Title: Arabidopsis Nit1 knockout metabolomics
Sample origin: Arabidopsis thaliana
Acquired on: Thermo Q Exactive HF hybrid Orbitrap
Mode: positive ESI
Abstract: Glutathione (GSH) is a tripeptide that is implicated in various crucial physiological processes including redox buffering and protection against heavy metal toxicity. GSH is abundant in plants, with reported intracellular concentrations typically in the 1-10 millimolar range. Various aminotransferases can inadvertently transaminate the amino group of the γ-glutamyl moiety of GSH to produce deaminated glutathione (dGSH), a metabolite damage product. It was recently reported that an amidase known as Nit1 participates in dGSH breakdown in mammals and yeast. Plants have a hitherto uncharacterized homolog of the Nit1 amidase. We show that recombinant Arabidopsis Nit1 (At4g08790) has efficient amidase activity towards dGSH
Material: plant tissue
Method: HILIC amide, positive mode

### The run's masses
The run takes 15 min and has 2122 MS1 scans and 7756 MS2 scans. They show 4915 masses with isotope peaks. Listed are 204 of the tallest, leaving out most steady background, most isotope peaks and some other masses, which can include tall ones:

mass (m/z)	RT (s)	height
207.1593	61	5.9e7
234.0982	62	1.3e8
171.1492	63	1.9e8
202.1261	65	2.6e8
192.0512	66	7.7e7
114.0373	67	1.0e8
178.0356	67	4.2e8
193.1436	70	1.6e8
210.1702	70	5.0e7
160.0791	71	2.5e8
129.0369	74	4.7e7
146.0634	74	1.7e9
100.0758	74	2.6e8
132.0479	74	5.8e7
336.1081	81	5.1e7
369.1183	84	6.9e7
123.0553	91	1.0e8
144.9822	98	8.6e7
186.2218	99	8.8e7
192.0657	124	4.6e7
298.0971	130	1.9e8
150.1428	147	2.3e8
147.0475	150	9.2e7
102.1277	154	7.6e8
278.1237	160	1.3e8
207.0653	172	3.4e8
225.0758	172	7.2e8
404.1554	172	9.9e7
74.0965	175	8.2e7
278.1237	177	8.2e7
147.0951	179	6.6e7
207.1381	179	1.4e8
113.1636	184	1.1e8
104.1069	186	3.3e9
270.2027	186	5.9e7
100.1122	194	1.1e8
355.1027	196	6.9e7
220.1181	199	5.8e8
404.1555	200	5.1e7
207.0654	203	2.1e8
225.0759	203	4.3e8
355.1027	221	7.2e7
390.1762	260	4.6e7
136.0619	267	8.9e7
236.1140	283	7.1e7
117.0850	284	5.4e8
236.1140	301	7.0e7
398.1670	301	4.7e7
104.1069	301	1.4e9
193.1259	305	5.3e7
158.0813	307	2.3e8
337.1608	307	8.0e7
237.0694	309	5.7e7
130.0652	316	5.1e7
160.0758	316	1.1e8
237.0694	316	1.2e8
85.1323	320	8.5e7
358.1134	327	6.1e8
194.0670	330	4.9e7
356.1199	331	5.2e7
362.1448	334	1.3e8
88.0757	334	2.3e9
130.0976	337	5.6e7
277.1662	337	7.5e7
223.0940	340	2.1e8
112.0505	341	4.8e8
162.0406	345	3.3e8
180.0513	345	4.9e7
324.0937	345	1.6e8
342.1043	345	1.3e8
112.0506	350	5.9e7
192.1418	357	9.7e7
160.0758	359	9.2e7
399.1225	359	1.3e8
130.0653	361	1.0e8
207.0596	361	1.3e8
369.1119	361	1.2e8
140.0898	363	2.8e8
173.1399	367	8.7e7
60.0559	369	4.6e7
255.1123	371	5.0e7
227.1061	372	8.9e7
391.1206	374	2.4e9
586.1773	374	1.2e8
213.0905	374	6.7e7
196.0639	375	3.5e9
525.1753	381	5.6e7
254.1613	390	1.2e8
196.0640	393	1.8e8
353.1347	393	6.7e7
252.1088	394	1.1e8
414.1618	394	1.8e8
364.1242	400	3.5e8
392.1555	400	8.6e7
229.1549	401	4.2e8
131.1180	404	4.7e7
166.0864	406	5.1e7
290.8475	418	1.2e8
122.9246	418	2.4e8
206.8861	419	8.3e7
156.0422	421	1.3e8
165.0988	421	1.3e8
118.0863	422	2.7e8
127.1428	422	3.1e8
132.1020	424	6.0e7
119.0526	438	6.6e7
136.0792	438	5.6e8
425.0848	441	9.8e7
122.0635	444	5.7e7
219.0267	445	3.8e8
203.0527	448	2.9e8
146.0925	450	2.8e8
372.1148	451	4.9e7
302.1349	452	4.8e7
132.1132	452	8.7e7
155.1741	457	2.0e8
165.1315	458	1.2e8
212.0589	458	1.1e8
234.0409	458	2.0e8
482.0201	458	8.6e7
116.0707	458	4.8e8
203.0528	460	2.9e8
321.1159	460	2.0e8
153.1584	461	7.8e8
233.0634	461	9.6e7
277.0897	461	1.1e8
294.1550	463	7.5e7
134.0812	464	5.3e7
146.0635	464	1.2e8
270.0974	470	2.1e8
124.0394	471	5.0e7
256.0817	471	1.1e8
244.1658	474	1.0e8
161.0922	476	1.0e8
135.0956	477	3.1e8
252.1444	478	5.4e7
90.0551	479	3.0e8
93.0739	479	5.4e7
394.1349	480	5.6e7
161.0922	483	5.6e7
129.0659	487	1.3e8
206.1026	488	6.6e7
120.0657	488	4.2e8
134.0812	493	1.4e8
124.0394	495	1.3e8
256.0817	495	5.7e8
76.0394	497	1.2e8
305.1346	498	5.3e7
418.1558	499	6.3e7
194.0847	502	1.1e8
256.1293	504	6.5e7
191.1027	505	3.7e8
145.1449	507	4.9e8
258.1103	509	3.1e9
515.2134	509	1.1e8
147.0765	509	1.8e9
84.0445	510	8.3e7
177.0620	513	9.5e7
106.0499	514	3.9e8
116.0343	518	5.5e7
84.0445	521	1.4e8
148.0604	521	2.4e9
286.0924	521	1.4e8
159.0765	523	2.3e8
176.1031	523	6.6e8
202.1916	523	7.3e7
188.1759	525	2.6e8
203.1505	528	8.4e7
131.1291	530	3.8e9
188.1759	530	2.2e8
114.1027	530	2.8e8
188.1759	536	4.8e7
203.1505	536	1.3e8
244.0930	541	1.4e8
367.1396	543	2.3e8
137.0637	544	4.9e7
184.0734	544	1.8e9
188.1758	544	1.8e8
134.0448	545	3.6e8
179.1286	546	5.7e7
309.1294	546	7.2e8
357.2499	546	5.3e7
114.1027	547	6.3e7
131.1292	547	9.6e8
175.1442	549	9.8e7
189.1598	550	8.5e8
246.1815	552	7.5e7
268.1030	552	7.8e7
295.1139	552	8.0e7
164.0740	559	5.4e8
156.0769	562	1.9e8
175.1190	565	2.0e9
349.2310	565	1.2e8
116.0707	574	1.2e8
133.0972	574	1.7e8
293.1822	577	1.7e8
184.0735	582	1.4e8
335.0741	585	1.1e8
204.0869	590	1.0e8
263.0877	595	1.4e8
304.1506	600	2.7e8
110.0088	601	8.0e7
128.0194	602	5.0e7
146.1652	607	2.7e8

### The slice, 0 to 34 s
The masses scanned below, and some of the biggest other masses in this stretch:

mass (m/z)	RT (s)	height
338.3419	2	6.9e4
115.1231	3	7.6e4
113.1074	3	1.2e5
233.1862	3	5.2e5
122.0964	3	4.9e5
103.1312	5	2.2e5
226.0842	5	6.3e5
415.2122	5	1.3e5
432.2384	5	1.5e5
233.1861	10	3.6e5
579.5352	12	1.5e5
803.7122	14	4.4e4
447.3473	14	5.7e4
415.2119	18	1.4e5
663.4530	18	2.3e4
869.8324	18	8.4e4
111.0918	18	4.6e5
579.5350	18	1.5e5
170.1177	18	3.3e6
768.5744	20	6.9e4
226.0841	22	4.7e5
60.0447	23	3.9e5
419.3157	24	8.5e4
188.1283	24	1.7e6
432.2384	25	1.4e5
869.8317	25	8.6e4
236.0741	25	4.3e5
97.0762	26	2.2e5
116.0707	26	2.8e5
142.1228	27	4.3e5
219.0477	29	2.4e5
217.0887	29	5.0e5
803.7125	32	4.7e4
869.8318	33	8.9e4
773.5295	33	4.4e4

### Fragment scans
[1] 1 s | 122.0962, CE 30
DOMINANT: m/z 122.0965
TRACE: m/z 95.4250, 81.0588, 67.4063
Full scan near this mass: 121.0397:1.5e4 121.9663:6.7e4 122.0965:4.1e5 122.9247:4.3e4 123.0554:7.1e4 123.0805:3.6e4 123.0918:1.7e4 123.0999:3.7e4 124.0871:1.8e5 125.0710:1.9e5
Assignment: Composition C8H12N+; not identified further. This scan alone may not settle the call.

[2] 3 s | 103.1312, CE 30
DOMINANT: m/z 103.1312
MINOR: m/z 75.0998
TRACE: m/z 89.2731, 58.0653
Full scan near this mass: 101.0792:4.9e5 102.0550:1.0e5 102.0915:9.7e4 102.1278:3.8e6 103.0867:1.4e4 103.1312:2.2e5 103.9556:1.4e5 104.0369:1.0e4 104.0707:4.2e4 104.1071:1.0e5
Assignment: Composition C6H16N+; not identified further. The selected precursor is its M+1 isotope peak.

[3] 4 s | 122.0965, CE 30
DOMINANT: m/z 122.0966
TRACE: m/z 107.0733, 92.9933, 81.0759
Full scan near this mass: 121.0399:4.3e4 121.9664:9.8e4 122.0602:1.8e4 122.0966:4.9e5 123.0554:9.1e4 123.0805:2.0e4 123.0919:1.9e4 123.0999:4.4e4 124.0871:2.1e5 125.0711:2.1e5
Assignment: Ion C8H12N+, likely [M+H]+ of C8H11N; structure open.

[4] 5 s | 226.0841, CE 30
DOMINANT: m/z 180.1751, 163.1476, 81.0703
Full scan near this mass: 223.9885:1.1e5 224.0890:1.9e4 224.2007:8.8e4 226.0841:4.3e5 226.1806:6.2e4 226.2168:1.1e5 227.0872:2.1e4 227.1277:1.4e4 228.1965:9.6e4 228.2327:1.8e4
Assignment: Composition C9H17KNO3+; not identified further. This ion alone may not settle the call.

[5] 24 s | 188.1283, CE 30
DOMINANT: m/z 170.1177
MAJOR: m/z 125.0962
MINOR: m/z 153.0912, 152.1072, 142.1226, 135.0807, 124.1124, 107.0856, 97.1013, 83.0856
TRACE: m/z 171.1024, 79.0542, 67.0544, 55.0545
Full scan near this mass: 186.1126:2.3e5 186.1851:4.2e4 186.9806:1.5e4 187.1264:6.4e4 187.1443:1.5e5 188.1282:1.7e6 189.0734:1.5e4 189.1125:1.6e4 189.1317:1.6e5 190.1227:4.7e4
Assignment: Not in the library, but it fragments like Azelaic acid (O=C(O)CCCCCCCC(=O)O) offset by -0.9840 = +HN -O. 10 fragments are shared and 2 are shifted. Likely C9H17NO3, observed as [M+H]+. Reads as O replaced by NH (such as acid to amide). Treat the relationship as a lead only.
Fragment ions: 55.0545: C4H7+; 67.0544: C5H7+; 79.0542: C6H7+; 83.0856: C6H11+; 97.1013: C7H13+ (C2H5NO3 lost); 107.0856: C8H11+; 124.1124: C8H14N+ (CH2O2 + H2O lost); 125.0962: C8H13O+ (CH5NO2 lost); 135.0807: C9H11O+ (2 H2O + NH3 lost); 142.1226: C8H16NO+ (CH2O2 lost); 152.1072: C9H14NO+ (2 H2O lost); 153.0912: C9H13O2+ (H2O + NH3 lost); 170.1177: C9H16NO2+ (H2O lost); 171.1024: C9H15O3+ (NH3 lost)

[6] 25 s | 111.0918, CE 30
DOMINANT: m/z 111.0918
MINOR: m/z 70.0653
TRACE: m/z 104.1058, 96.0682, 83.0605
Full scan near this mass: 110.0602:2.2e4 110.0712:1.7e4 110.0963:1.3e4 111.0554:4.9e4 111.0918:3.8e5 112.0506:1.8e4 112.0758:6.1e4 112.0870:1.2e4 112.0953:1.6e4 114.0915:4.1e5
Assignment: Composition C6H11N2+; not identified further.
Fragment ions: 70.0653: C4H8N+ (C2H3N lost); 83.0605: C4H7N2+ (C2H4 lost); 111.0918: C6H11N2+ (precursor)

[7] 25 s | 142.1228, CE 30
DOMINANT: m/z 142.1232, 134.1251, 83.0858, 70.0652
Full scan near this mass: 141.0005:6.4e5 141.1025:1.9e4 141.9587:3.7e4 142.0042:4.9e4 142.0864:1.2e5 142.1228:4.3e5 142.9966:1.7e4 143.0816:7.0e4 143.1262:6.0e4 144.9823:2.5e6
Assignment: Composition C8H16NO+; not identified further.
Candidates for C8H15NO [M+H]+, with the chance of each: 1,4,4-trimethylpiperidin-3-one, CN1CCC(C)(C)C(=O)C1 (0.07); 4-amino-3,5-dimethylhex-5-en-2-one, C=C(C)C(N)C(C)C(C)=O (0.05); not listed (0.88)
Fragment ions: 70.0652: C4H8N+ (C4H8O lost); 83.0858: C6H11+ (C2H5NO lost); 142.1232: C8H16NO+ (precursor)

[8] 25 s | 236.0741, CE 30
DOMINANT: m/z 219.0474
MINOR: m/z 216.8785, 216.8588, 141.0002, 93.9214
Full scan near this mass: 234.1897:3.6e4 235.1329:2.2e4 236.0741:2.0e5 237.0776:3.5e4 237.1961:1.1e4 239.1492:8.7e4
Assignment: Composition C12H14NO2S+; not identified further.
Fragment ions: 141.0002: C6H5O2S+ (C6H9N lost); 219.0474: C12H11O2S+ (NH3 lost)

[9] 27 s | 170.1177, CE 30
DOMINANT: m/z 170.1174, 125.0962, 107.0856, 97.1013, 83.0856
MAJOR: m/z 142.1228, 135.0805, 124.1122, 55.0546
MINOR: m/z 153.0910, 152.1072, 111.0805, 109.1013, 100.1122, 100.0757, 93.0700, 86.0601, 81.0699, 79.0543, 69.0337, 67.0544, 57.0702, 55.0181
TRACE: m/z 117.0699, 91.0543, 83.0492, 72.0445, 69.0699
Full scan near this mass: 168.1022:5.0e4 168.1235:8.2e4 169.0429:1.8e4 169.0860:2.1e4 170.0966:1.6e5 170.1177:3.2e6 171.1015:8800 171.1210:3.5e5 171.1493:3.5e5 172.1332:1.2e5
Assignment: Composition C9H16NO2+; not identified further.
Fragment ions: 55.0181: C3H3O+; 55.0546: C4H7+; 57.0702: C4H9+; 67.0544: C5H7+; 69.0337: C4H5O+; 69.0699: C5H9+; 79.0543: C6H7+ (C3H9NO2 lost); 81.0699: C6H9+ (C3H7NO2 lost); 83.0856: C6H11+ (C3H5NO2 lost); 86.0601: C4H8NO+ (C5H8O lost); 93.0700: C7H9+ (C2H7NO2 lost); 97.1013: C7H13+ (C2H3NO2 lost); 100.0757: C5H10NO+ (C4H6O lost); 100.1122: C6H14N+ (C3H2O2 lost); 107.0856: C8H11+ (CH5NO2 lost); 109.1013: C8H13+ (CH3NO2 lost); 111.0805: C7H11O+ (C2H5NO lost); 117.0699: C9H9+ (2 H2O + NH3 lost); 124.1122: C8H14N+ (CH2O2 lost); 125.0962: C8H13O+ (CH3NO lost); 135.0805: C9H11O+ (H2O + NH3 lost); 142.1228: C8H16NO+ (CO lost); 152.1072: C9H14NO+ (H2O lost); 153.0910: C9H13O2+ (NH3 lost); 170.1174: C9H16NO2+ (precursor)

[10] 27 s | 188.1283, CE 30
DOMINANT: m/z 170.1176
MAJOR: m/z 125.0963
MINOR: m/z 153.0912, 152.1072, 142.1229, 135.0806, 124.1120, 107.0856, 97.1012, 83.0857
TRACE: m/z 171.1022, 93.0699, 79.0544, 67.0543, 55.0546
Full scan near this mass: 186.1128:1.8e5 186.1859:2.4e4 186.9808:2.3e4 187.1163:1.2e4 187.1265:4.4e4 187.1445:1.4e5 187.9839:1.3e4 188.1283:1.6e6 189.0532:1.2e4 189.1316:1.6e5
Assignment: Ion C9H18NO3+, likely [M+H]+ of C9H17NO3; structure open. Class: Fatty Acyls.
Candidates for C9H17NO3 [M+H]+, with the chance of each: 9-amino-9-oxononanoic acid, NC(=O)CCCCCCCC(=O)O (0.35); 8-amino-7-oxononanoic acid, CC(N)C(=O)CCCCCC(=O)O (0.07); 8-amino-2-methyl-8-oxooctanoic acid, CC(CCCCCC(N)=O)C(=O)O (0.05); not listed (0.53)
Fragment ions: 55.0546: C4H7+; 83.0857: C6H11+; 97.1012: C7H13+ (C2H5NO3 lost); 107.0856: C8H11+; 124.1120: C8H14N+ (CH2O2 + H2O lost); 125.0963: C8H13O+ (CH5NO2 lost); 135.0806: C9H11O+ (2 H2O + NH3 lost); 142.1229: C8H16NO+ (CH2O2 lost); 152.1072: C9H14NO+ (2 H2O lost); 153.0912: C9H13O2+ (H2O + NH3 lost); 170.1176: C9H16NO2+ (H2O lost)

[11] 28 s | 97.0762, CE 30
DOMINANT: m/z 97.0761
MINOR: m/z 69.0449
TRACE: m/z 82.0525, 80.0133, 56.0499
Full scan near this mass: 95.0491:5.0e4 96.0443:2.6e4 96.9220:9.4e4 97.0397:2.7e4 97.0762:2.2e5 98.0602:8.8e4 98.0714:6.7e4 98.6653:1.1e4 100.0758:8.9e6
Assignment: Composition C5H9N2+; not identified further.
Candidates, with the chance of each: 2-ethyl-1H-imidazole, CCc1ncc[nH]1 as [M+H]+ (0.25); 1,3-dimethylimidazolium, Cn1cc[n+](C)c1 as [M]+ (0.06); not listed (0.69)
Fragment ions: 56.0499: C3H6N+ (C2H3N lost); 69.0449: C3H5N2+ (C2H4 lost); 97.0761: C5H9N2+ (precursor)

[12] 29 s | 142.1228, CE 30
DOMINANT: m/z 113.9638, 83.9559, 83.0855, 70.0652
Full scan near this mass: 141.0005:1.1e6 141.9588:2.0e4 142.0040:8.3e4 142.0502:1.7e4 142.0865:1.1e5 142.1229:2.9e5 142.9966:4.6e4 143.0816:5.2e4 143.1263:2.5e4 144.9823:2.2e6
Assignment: Composition C8H16NO+; not identified further.
Fragment ions: 70.0652: C4H8N+ (C4H8O lost); 83.0855: C6H11+ (C2H5NO lost)

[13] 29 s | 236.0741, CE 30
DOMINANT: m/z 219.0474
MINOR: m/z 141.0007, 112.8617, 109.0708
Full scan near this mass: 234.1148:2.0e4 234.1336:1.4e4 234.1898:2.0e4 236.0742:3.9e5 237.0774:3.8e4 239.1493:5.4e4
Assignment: Diphenylsulfone, O=S(=O)(c1ccccc1)c1ccccc1; C12H10O2S, [M+NH4]+. No standard was run. Class: Benzene and substituted derivatives.
Candidates for C12H10O2S [M+NH4]+, with the chance of each: Diphenylsulfone, O=S(=O)(c1ccccc1)c1ccccc1 (0.94); not listed (0.06)
Fragment ions: 141.0007: C6H5O2S+ (C6H9N lost); 219.0474: C12H11O2S+ (NH3 lost)

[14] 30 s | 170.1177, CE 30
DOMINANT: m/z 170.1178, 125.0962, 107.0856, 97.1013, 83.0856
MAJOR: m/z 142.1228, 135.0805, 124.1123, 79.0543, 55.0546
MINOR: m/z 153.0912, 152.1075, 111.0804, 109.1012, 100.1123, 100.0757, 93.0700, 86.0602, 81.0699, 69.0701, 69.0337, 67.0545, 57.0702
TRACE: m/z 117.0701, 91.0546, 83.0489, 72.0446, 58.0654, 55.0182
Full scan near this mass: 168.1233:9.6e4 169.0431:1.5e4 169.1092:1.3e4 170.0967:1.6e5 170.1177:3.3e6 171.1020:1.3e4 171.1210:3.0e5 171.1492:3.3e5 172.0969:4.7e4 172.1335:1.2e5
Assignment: Composition C9H16NO2+; not identified further.
Fragment ions: 55.0182: C3H3O+; 55.0546: C4H7+; 57.0702: C4H9+; 67.0545: C5H7+; 69.0337: C4H5O+; 69.0701: C5H9+; 79.0543: C6H7+ (C3H9NO2 lost); 81.0699: C6H9+ (C3H7NO2 lost); 83.0856: C6H11+ (C3H5NO2 lost); 86.0602: C4H8NO+ (C5H8O lost); 93.0700: C7H9+ (C2H7NO2 lost); 97.1013: C7H13+ (C2H3NO2 lost); 100.0757: C5H10NO+ (C4H6O lost); 100.1123: C6H14N+ (C3H2O2 lost); 107.0856: C8H11+ (CH5NO2 lost); 109.1012: C8H13+ (CH3NO2 lost); 111.0804: C7H11O+ (C2H5NO lost); 124.1123: C8H14N+ (CH2O2 lost); 125.0962: C8H13O+ (CH3NO lost); 135.0805: C9H11O+ (H2O + NH3 lost); 142.1228: C8H16NO+ (CO lost); 152.1075: C9H14NO+ (H2O lost); 153.0912: C9H13O2+ (NH3 lost); 170.1178: C9H16NO2+ (precursor)

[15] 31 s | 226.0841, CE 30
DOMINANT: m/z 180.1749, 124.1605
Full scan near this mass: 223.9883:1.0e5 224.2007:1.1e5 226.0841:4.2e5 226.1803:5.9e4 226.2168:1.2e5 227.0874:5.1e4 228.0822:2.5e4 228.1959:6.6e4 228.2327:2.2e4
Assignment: Composition C9H17KNO3+; not identified further. This ion alone may not settle the call.

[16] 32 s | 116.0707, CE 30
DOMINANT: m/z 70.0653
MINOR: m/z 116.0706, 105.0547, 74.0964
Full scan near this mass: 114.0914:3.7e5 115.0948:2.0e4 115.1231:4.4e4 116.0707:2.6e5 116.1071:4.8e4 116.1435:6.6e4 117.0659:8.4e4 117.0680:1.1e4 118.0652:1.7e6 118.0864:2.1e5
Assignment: Ion C5H10NO2+, likely [M+H]+ of C5H9NO2; structure open. Class: Carboxylic acids and derivatives.
Candidates for C5H9NO2 [M+H]+, with the chance of each: Proline, O=C(O)C1CCCN1 (0.36); Allylglycine, C=CCC(N)C(=O)O (0.03); not listed (0.61)
Fragment ions: 70.0653: C4H8N+ (CH2O2 lost); 116.0706: C5H10NO2+ (precursor)

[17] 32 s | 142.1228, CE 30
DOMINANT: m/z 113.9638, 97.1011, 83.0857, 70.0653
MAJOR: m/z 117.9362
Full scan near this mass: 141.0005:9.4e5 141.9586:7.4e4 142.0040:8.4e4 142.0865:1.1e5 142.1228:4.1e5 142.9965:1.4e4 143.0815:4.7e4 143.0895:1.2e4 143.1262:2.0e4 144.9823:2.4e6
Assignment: Composition C8H16NO+; not identified further.
Candidates for C8H15NO [M+H]+, with the chance of each: 2,2,3,3-tetramethylcyclopropane-1-carboxamide, CC1(C)C(C(N)=O)C1(C)C (0.07); 4-ethyl-5-methylpiperidin-2-one, CCC1CC(=O)NCC1C (0.04); not listed (0.89)
Fragment ions: 70.0653: C4H8N+ (C4H8O lost); 83.0857: C6H11+ (C2H5NO lost); 97.1011: C7H13+ (CH3NO lost)

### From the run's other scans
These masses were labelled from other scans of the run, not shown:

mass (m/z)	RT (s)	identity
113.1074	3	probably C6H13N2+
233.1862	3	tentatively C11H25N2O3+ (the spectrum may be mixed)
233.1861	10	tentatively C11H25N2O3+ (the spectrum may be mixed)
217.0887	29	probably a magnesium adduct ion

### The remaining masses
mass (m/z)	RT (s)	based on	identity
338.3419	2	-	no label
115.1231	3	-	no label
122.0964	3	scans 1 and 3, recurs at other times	probably C8H11N [M+H]+ (perhaps background, or a peak's tail)
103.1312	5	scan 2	perhaps an isotope peak of C6H16N+
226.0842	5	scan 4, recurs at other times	probably C9H17KNO3+ (perhaps background, or a peak's tail)
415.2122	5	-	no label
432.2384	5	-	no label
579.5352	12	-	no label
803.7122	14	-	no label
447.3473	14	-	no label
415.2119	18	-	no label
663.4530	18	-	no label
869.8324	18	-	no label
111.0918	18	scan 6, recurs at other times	C6H11N2+ (perhaps background, or a peak's tail)
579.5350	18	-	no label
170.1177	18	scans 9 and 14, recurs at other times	C9H16NO2+ (perhaps background, or a peak's tail)
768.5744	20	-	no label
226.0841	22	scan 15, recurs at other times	probably C9H17KNO3+ (perhaps background, or a peak's tail)
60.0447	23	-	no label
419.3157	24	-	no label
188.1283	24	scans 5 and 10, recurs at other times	probably C9H17NO3 [M+H]+ (perhaps background, or a peak's tail)
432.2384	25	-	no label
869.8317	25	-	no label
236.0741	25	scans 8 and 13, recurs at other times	Diphenylsulfone, C12H10O2S [M+NH4]+, usually a lab contaminant (perhaps background, or a peak's tail)
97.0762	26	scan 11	C5H9N2+
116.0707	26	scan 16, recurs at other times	probably C5H9NO2 [M+H]+ (perhaps background, or a peak's tail)
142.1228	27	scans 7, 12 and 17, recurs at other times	C8H16NO+ (perhaps background, or a peak's tail)
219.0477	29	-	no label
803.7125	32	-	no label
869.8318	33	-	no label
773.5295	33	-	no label